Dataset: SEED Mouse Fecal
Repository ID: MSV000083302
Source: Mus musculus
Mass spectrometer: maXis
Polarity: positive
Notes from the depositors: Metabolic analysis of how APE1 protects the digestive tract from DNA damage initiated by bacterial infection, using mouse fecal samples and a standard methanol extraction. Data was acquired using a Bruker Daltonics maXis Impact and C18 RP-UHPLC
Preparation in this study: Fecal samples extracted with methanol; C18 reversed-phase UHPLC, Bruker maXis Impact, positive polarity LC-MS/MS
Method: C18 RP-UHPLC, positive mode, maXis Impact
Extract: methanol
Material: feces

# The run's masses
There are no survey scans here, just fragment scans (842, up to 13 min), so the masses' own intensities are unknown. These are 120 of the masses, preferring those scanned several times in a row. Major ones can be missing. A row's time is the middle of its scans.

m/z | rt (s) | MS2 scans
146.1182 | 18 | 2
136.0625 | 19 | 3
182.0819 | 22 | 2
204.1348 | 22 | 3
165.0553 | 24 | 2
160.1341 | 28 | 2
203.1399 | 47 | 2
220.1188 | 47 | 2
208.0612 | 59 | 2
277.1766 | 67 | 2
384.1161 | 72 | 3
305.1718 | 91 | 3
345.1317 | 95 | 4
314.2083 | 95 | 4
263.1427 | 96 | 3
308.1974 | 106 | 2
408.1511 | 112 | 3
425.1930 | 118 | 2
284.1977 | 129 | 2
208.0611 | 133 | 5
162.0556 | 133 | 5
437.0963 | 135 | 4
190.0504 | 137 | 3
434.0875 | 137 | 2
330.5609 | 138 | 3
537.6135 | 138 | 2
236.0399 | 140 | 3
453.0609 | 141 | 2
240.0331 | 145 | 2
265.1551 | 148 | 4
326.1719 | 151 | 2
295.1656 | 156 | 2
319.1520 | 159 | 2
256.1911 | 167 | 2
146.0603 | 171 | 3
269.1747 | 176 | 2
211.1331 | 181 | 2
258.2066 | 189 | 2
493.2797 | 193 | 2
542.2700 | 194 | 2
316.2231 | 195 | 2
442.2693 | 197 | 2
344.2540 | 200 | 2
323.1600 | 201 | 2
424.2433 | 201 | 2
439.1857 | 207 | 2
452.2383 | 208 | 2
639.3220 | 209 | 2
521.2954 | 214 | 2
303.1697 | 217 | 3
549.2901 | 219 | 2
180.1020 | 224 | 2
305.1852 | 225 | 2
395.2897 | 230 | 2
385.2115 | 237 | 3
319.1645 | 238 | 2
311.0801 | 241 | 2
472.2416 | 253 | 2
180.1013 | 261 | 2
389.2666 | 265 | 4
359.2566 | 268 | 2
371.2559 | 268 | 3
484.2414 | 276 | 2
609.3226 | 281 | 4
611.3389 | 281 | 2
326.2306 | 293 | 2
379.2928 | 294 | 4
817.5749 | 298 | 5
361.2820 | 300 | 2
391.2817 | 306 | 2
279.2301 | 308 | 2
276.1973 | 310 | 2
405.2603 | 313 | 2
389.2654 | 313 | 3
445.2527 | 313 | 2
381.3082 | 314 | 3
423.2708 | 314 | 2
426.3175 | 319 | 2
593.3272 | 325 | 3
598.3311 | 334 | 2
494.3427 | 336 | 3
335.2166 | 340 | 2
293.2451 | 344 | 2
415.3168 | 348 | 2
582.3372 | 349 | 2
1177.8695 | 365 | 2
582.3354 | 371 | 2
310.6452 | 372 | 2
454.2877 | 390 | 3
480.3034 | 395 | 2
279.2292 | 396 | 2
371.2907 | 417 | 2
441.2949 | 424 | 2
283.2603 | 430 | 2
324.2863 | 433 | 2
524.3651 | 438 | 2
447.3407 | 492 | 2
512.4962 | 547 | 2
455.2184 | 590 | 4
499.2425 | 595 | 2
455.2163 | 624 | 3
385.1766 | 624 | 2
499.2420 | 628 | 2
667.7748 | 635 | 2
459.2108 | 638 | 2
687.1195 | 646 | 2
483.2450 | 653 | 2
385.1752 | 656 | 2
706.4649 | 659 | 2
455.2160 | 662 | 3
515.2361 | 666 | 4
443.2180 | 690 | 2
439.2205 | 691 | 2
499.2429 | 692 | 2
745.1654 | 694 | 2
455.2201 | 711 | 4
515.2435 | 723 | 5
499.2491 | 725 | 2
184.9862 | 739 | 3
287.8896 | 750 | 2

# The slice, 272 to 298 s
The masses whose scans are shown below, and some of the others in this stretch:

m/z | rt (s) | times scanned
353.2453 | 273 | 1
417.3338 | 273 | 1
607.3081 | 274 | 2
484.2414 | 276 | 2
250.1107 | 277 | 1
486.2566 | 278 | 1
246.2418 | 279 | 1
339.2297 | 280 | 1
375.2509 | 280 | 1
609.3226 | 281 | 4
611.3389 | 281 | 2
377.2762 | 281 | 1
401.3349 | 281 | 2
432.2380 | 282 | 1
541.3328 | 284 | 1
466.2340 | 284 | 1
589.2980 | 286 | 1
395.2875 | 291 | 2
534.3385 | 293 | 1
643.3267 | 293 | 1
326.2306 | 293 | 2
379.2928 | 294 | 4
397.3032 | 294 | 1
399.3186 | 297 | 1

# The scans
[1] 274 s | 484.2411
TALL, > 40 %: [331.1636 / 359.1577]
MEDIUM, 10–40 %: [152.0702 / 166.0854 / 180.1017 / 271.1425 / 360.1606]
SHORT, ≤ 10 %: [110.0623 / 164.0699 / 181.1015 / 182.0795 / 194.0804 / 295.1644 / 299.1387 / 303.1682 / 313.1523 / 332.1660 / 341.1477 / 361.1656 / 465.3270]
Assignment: Tentative composition C26H34N3O6+.
Annotated peaks:
- 359.1577 C19H23N2O5+ loss of C7H11NO
- 331.1636 C18H23N2O4+ loss of C8H11NO2
- 299.1387 C17H19N2O3+ loss of C9H15NO3
- 295.1644 C15H23N2O4+ loss of C11H11NO2
- 271.1425 C16H19N2O2+
- 194.0804 C10H12NO3+
- 180.1017 C10H14NO2+
- 166.0854 C9H12NO2+
- 152.0702 C8H10NO2+

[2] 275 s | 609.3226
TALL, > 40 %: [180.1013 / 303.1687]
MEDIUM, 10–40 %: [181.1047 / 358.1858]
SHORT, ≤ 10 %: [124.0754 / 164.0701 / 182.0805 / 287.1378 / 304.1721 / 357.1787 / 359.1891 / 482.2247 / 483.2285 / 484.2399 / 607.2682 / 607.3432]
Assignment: Ion C33H45N4O7+, likely [M+H]+ of C33H44N4O7; structure open. Class: Tetrapyrroles and derivatives.
Annotated peaks:
- 482.2247 C26H32N3O6+ loss of C7H13NO
- 358.1858 C17H28NO7+
- 182.0805 C9H12NO3+
- 180.1013 C10H14NO2+
- 164.0701 C9H10NO2+
- 124.0754 C7H10NO+

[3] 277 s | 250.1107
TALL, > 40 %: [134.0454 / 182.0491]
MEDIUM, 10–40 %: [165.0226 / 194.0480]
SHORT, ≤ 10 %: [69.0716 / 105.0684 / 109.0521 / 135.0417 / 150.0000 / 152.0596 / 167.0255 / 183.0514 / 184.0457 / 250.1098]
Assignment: Ion C11H16N5S+, likely [M+H]+ of C11H15N5S; structure open. Class: Imidazopyrimidines.
Chance of each structure for C11H15N5S [M+H]+:
- N-(3-methylbut-2-enyl)-2-methylsulfanyl-7H-purin-6-amine, CSc1nc(NCC=C(C)C)c2[nH]cnc2n1 34%
- none of these 66%
Annotated peaks:
- 250.1098 C11H16N5S+ (precursor)
- 194.0480 C7H8N5S+ loss of C4H8
- 182.0491 C6H8N5S+ loss of C5H8
- 165.0226 C6H5N4S+ loss of C5H11N
- 134.0454 C5H4N5+ loss of C6H12S

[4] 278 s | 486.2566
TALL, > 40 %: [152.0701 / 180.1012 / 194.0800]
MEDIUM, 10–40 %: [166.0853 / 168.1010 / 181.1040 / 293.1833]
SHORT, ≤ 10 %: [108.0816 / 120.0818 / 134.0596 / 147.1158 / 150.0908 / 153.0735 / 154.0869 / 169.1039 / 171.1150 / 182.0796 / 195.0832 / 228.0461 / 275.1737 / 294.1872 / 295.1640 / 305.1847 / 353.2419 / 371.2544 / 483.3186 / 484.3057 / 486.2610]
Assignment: Ion C26H36N3O6+, likely [M+H]+ of C26H35N3O6; structure open.
Chance of each structure for C26H35N3O6 [M+H]+:
- CCC1C(=O)NC(Cc2[nH]c(Cc3[nH]c(C=O)c(C)c3CCC(=O)O)c(CCC(=O)O)c2C)C1C (in silico) 12%
- none of these 88%
Annotated peaks:
- 486.2610 C26H36N3O6+ (precursor)
- 295.1640 C15H23N2O4+ loss of C11H13NO2
- 293.1833 C16H25N2O3+ loss of C10H11NO3
- 275.1737 C16H23N2O2+
- 194.0800 C10H12NO3+
- 182.0796 C9H12NO3+
- 180.1012 C10H14NO2+
- 168.1010 C9H14NO2+
- 166.0853 C9H12NO2+
- 152.0701 C8H10NO2+

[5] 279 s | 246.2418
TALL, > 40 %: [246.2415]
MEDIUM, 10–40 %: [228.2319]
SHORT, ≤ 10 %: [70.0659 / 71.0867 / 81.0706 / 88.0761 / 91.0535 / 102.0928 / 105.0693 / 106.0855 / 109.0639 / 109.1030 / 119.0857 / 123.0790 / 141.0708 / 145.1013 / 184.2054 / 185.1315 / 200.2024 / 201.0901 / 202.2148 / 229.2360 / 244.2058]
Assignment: Ion formula C14H32NO2+; adduct and structure open.
Annotated peaks:
- 246.2415 C14H32NO2+ (precursor)
- 228.2319 C14H30NO+ loss of H2O
- 202.2148 C12H28NO+ loss of C2H4O
- 200.2024 C12H26NO+ loss of C2H6O
- 184.2054 C12H26N+ loss of C2H6O2
- 81.0706 C6H9+
- 71.0867 C5H11+ loss of C9H21NO2

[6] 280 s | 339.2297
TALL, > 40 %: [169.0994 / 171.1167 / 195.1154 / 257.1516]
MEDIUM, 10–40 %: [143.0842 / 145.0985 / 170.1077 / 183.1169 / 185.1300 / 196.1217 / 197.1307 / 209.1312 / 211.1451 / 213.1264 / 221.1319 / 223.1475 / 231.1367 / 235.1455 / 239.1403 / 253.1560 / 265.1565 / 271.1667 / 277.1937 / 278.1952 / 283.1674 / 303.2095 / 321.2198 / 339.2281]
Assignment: Ion formula C23H31O2+; adduct and structure open.
Annotated peaks:
- 339.2281 C23H31O2+ (precursor)
- 321.2198 C23H29O+ loss of H2O
- 303.2095 C23H27+ loss of 2 H2O
- 283.1674 C19H23O2+ loss of C4H8
- 277.1937 C21H25+ loss of C2H6O2
- 271.1667 C18H23O2+ loss of C5H8
- 265.1565 C19H21O+ loss of C4H10O
- 257.1516 C17H21O2+ loss of C6H10
- 253.1560 C18H21O+ loss of C5H10O
- 239.1403 C17H19O+ loss of C6H12O
- 235.1455 C18H19+ loss of C5H12O2
- 231.1367 C15H19O2+ loss of C8H12
- 223.1475 C17H19+ loss of C6H12O2
- 221.1319 C17H17+ loss of C6H14O2
- 213.1264 C15H17O+ loss of C8H14O
- 211.1451 C16H19+ loss of C7H12O2
- 209.1312 C16H17+ loss of C7H14O2
- 197.1307 C15H17+ loss of C8H14O2
- 195.1154 C15H15+ loss of C8H16O2
- 185.1300 C14H17+ loss of C9H14O2
- 183.1169 C14H15+ loss of C9H16O2
- 171.1167 C13H15+ loss of C10H16O2
- 169.0994 C13H13+ loss of C10H18O2
- 143.0842 C11H11+ loss of C12H20O2

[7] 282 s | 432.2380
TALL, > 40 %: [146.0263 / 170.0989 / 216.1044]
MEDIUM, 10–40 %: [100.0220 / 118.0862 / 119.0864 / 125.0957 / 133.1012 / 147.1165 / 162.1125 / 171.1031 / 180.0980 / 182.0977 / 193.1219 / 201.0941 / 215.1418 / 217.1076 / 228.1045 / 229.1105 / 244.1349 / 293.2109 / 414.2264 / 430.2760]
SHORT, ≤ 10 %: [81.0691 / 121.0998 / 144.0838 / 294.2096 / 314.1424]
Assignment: Tentative composition C21H38NO6S+.
Annotated peaks:
- 414.2264 C21H36NO5S+ loss of H2O
- 314.1424 C15H24NO4S+ loss of C6H14O2
- 294.2096 C14H32NO3S+ loss of C7H6O3
- 244.1349 C12H22NO2S+ loss of C9H16O4
- 228.1045 C11H18NO2S+
- 216.1044 C10H18NO2S+
- 215.1418 C15H19O+
- 201.0941 C10H17O2S+
- 193.1219 C12H17O2+
- 170.0989 C9H16NS+
- 162.1125 C7H16NO3+
- 147.1165 C11H15+
- 146.0263 C5H8NO2S+
- 144.0838 C7H14NS+
- 133.1012 C10H13+
- 125.0957 C8H13O+
- 121.0998 C9H13+
- 119.0864 C9H11+
- 118.0862 C5H12NO2+
- 100.0220 C4H6NS+
- 81.0691 C6H9+

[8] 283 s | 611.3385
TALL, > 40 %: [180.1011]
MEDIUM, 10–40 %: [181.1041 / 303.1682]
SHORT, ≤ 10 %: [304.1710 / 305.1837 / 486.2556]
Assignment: Ion C33H47N4O7+, likely [M+H]+ of C33H46N4O7; structure open. Class: Tetrapyrroles and derivatives.
Annotated peaks:
- 180.1011 C10H14NO2+

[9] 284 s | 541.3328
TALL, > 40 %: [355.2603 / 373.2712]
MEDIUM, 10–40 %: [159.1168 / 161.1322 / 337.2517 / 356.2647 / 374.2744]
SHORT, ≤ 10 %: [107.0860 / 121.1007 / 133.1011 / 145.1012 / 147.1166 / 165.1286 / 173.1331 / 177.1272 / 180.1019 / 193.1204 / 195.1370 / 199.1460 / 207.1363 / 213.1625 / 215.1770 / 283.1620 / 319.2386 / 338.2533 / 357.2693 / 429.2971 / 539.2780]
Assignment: Ion C29H49O9+, likely [M+H]+ of C29H48O9; structure open. Some main peaks are unassigned, so the spectrum may be mixed.

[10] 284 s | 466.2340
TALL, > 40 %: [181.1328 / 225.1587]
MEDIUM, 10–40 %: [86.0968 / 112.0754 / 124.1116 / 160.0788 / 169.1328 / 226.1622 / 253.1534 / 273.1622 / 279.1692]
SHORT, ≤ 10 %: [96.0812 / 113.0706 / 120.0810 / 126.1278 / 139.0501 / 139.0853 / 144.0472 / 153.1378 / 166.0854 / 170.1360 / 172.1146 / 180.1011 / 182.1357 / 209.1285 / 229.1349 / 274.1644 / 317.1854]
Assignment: Ion C23H36N3O5S+, likely [M+H]+ of C23H35N3O5S; structure open.
Annotated peaks:
- 279.1692 C15H23N2O3+ loss of C8H13NO2S
- 253.1534 C13H21N2O3+
- 225.1587 C12H21N2O2+
- 209.1285 C11H17N2O2+
- 181.1328 C10H17N2O+
- 172.1146 C9H18NS+
- 169.1328 C9H17N2O+
- 166.0854 C9H12NO2+
- 160.0788 C7H14NOS+
- 139.0853 C7H11N2O+
- 139.0501 C6H7N2O2+
- 126.1278 C8H16N+
- 124.1116 C8H14N+
- 120.0810 C8H10N+
- 113.0706 C5H9N2O+
- 112.0754 C6H10NO+
- 96.0812 C6H10N+
- 86.0968 C5H12N+

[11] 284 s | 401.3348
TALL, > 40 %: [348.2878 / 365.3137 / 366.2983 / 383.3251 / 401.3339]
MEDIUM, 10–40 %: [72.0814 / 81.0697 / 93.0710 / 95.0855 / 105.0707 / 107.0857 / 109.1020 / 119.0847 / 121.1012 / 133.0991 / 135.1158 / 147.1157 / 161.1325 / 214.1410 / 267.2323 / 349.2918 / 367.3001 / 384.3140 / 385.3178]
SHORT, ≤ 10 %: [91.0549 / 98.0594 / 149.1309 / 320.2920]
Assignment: Ion C22H45N2O4+, likely [M+H]+ of C22H44N2O4; structure open.
Annotated peaks:
- 401.3339 C22H45N2O4+ (precursor)
- 384.3140 C22H42NO4+ loss of NH3
- 383.3251 C22H43N2O3+ loss of H2O
- 366.2983 C22H40NO3+ loss of H2O + NH3
- 365.3137 C22H41N2O2+ loss of 2 H2O
- 348.2878 C22H38NO2+ loss of 2 H2O + NH3
- 320.2920 C21H38NO+
- 267.2323 C17H31O2+ loss of C5H14N2O2
- 214.1410 C11H20NO3+ loss of C11H25NO
- 161.1325 C12H17+
- 149.1309 C11H17+
- 147.1157 C11H15+
- 135.1158 C10H15+
- 133.0991 C10H13+
- 121.1012 C9H13+
- 119.0847 C9H11+
- 109.1020 C8H13+
- 107.0857 C8H11+
- 105.0707 C8H9+
- 98.0594 C5H8NO+
- 95.0855 C7H11+
- 93.0710 C7H9+
- 91.0549 C7H7+
- 81.0697 C6H9+
- 72.0814 C4H10N+

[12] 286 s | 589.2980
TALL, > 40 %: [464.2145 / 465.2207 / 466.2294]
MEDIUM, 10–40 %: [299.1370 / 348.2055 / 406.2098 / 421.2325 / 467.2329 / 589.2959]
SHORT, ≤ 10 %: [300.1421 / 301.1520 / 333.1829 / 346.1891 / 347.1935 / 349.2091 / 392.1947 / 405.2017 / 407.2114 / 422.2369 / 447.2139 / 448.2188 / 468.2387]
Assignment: Ion C33H41N4O6+, likely [M+H]+ of C33H40N4O6; structure open. Class: Tetrapyrroles and derivatives.
Chance of each structure for C33H40N4O6 [M+H]+:
- CC=C1C(=CC2=NC(=Cc3[nH]c(CC4NC(=O)C(CC)=C4C)c(C)c3CCC(=O)O)C(CCC(=O)O)=C2C)NC(=O)C1C (in silico) 13%
- none of these 87%
Annotated peaks:
- 589.2959 C33H41N4O6+ (precursor)
- 466.2294 C26H32N3O5+ loss of C7H9NO
- 464.2145 C26H30N3O5+ loss of C7H11NO
- 406.2098 C24H28N3O3+ loss of C9H13NO3
- 392.1947 C23H26N3O3+ loss of C10H15NO3
- 348.2055 C22H26N3O+
- 346.1891 C22H24N3O+

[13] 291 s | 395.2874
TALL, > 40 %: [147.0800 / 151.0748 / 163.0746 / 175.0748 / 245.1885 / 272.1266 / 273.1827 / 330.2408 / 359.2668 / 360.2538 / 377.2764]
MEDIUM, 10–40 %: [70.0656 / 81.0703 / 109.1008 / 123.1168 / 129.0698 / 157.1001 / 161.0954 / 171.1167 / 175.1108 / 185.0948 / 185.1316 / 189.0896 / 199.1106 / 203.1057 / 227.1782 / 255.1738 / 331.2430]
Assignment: Ion C22H39N2O4+, likely [M+H]+ of C22H38N2O4; structure open. A better scan would help confirm this.
Annotated peaks:
- 377.2764 C22H37N2O3+ loss of H2O
- 360.2538 C22H34NO3+ loss of H2O + NH3
- 359.2668 C22H35N2O2+ loss of 2 H2O
- 330.2408 C21H32NO2+
- 273.1827 C13H25N2O4+ loss of C9H14
- 245.1885 C17H25O+ loss of C5H14N2O3
- 203.1057 C13H15O2+
- 199.1106 C14H15O+
- 189.0896 C12H13O2+
- 185.1316 C14H17+
- 185.0948 C13H13O+
- 175.1108 C12H15O+
- 175.0748 C11H11O2+
- 171.1167 C13H15+
- 163.0746 C10H11O2+
- 161.0954 C11H13O+
- 157.1001 C12H13+
- 151.0748 C9H11O2+
- 147.0800 C10H11O+
- 129.0698 C10H9+
- 123.1168 C9H15+
- 109.1008 C8H13+
- 81.0703 C6H9+
- 70.0656 C4H8N+

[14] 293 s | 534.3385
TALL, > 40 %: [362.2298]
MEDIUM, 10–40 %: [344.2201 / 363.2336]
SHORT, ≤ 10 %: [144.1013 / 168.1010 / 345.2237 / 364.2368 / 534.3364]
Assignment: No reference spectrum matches. Candidate ion formulas, none certain: C30H48NO7+, score 0.55. Top candidate: [M+H]+ of C30H47NO7. Assuming C30H48NO7+: assigned ions: 362.2298 C21H32NO4+, 344.2201 C21H30NO3+.

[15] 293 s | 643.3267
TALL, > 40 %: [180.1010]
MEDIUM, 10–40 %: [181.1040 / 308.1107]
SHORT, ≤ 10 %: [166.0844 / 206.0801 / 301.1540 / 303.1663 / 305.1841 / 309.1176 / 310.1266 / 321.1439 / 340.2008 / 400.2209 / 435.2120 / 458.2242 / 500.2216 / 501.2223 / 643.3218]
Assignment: Ion C33H47N4O9+, likely [M+H]+ of C33H46N4O9; structure open. A better scan would help confirm this.
Annotated peaks:
- 500.2216 C27H34NO8+ loss of C6H13N3O
- 400.2209 C22H30N3O4+
- 180.1010 C10H14NO2+

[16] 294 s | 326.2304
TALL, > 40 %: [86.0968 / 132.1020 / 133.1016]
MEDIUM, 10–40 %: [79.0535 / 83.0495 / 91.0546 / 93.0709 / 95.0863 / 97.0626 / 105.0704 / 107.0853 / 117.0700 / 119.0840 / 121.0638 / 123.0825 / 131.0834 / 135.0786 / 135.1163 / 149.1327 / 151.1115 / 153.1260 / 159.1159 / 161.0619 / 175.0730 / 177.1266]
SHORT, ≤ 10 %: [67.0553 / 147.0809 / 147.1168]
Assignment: Ion formula C18H32NO4+; adduct and structure open. Class: Carboxylic acids and derivatives.
Chance of each structure for C18H31NO4 [M+H]+:
- N-<9,10-dihydrojasmonoyl>-(S)-isoleucine, CCCCCC1C(=O)CCC1CC(=O)NC(C(=O)O)C(C)CC 21%
- none of these 79%
Annotated peaks:
- 177.1266 C12H17O+ loss of C6H15NO3
- 175.0730 C11H11O2+
- 159.1159 C12H15+
- 153.1260 C10H17O+ loss of C8H15NO3
- 151.1115 C10H15O+ loss of C8H17NO3
- 149.1327 C11H17+ loss of C7H15NO4
- 147.1168 C11H15+ loss of C7H17NO4
- 147.0809 C10H11O+
- 135.1163 C10H15+ loss of C8H17NO4
- 135.0786 C9H11O+ loss of C9H21NO3
- 133.1016 C10H13+ loss of C8H19NO4
- 132.1020 C6H14NO2+ loss of C12H18O2
- 131.0834 C10H11+
- 121.0638 C8H9O+
- 119.0840 C9H11+
- 117.0700 C9H9+
- 107.0853 C8H11+
- 105.0704 C8H9+
- 97.0626 C6H9O+
- 95.0863 C7H11+
- 93.0709 C7H9+
- 91.0546 C7H7+
- 86.0968 C5H12N+
- 83.0495 C5H7O+
- 79.0535 C6H7+
- 67.0553 C5H7+

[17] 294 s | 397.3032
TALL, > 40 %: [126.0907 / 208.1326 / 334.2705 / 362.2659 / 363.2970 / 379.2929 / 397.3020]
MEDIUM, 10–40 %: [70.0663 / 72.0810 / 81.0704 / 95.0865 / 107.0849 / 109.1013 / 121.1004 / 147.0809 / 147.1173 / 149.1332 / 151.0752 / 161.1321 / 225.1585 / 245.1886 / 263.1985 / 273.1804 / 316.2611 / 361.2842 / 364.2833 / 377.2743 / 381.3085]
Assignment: Tentative composition C22H41N2O4+.
Annotated peaks:
- 397.3020 C22H41N2O4+ (precursor)
- 379.2929 C22H39N2O3+ loss of H2O
- 362.2659 C22H36NO3+ loss of H2O + NH3
- 361.2842 C22H37N2O2+ loss of 2 H2O
- 334.2705 C21H36NO2+ loss of CH5NO2
- 316.2611 C21H34NO+
- 273.1804 C13H25N2O4+ loss of C9H16
- 225.1585 C12H21N2O2+ loss of C10H20O2
- 208.1326 C12H18NO2+ loss of C10H23NO2
- 161.1321 C12H17+
- 151.0752 C9H11O2+
- 149.1332 C11H17+
- 147.1173 C11H15+
- 147.0809 C10H11O+
- 126.0907 C7H12NO+
- 121.1004 C9H13+
- 109.1013 C8H13+
- 107.0849 C8H11+
- 95.0865 C7H11+
- 81.0704 C6H9+
- 72.0810 C4H10N+
- 70.0663 C4H8N+

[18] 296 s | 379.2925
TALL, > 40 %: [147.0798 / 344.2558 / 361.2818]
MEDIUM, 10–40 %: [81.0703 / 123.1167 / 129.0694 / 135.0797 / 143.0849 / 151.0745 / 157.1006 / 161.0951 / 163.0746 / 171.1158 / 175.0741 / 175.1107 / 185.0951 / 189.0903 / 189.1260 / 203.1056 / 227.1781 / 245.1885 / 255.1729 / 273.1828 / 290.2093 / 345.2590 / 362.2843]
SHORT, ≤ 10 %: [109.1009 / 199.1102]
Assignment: Tentative composition C22H39N2O3+.
Annotated peaks:
- 361.2818 C22H37N2O2+ loss of H2O
- 344.2558 C22H34NO2+ loss of H2O + NH3
- 290.2093 C18H28NO2+ loss of C4H11NO
- 245.1885 C17H25O+ loss of C5H14N2O2
- 203.1056 C13H15O2+
- 199.1102 C14H15O+
- 189.1260 C13H17O+ loss of C9H22N2O2
- 189.0903 C12H13O2+
- 185.0951 C13H13O+
- 175.1107 C12H15O+
- 175.0741 C11H11O2+
- 171.1158 C13H15+
- 163.0746 C10H11O2+
- 161.0951 C11H13O+
- 157.1006 C12H13+
- 151.0745 C9H11O2+
- 147.0798 C10H11O+
- 143.0849 C11H11+
- 135.0797 C9H11O+
- 129.0694 C10H9+
- 123.1167 C9H15+
- 109.1009 C8H13+
- 81.0703 C6H9+

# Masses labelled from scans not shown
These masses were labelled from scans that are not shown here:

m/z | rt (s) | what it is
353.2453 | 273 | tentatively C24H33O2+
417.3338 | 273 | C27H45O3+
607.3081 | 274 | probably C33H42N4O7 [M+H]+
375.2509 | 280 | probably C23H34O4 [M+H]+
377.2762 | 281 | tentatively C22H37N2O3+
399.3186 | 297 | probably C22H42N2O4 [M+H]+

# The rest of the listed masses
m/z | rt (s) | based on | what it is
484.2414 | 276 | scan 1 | tentatively C26H34N3O6+
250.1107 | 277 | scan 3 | probably C11H15N5S [M+H]+
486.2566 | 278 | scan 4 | probably C26H35N3O6 [M+H]+
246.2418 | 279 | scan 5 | C14H32NO2+
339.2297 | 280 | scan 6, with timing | probably [M+H-2H2O]+ of the molecule that gives 375.2509 (C23H34O4)
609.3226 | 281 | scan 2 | probably C33H44N4O7 [M+H]+
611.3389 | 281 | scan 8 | probably C33H46N4O7 [M+H]+
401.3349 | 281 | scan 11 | probably C22H44N2O4 [M+H]+
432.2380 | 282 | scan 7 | tentatively C21H38NO6S+
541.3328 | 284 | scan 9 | probably C29H48O9 [M+H]+ (the spectrum may be mixed)
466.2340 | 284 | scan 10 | probably C23H35N3O5S [M+H]+
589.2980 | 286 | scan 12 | probably C33H40N4O6 [M+H]+
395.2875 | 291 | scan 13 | probably C22H38N2O4 [M+H]+
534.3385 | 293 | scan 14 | unassigned
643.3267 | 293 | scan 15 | probably C33H46N4O9 [M+H]+
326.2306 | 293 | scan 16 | C18H32NO4+
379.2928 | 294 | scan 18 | tentatively C22H39N2O3+
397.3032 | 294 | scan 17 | tentatively C22H41N2O4+

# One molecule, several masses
- At 280 s, 2 masses probably come from one molecule, C23H34O4: 375.2509 [M+H]+ and 339.2297 [M+H-2H2O]+.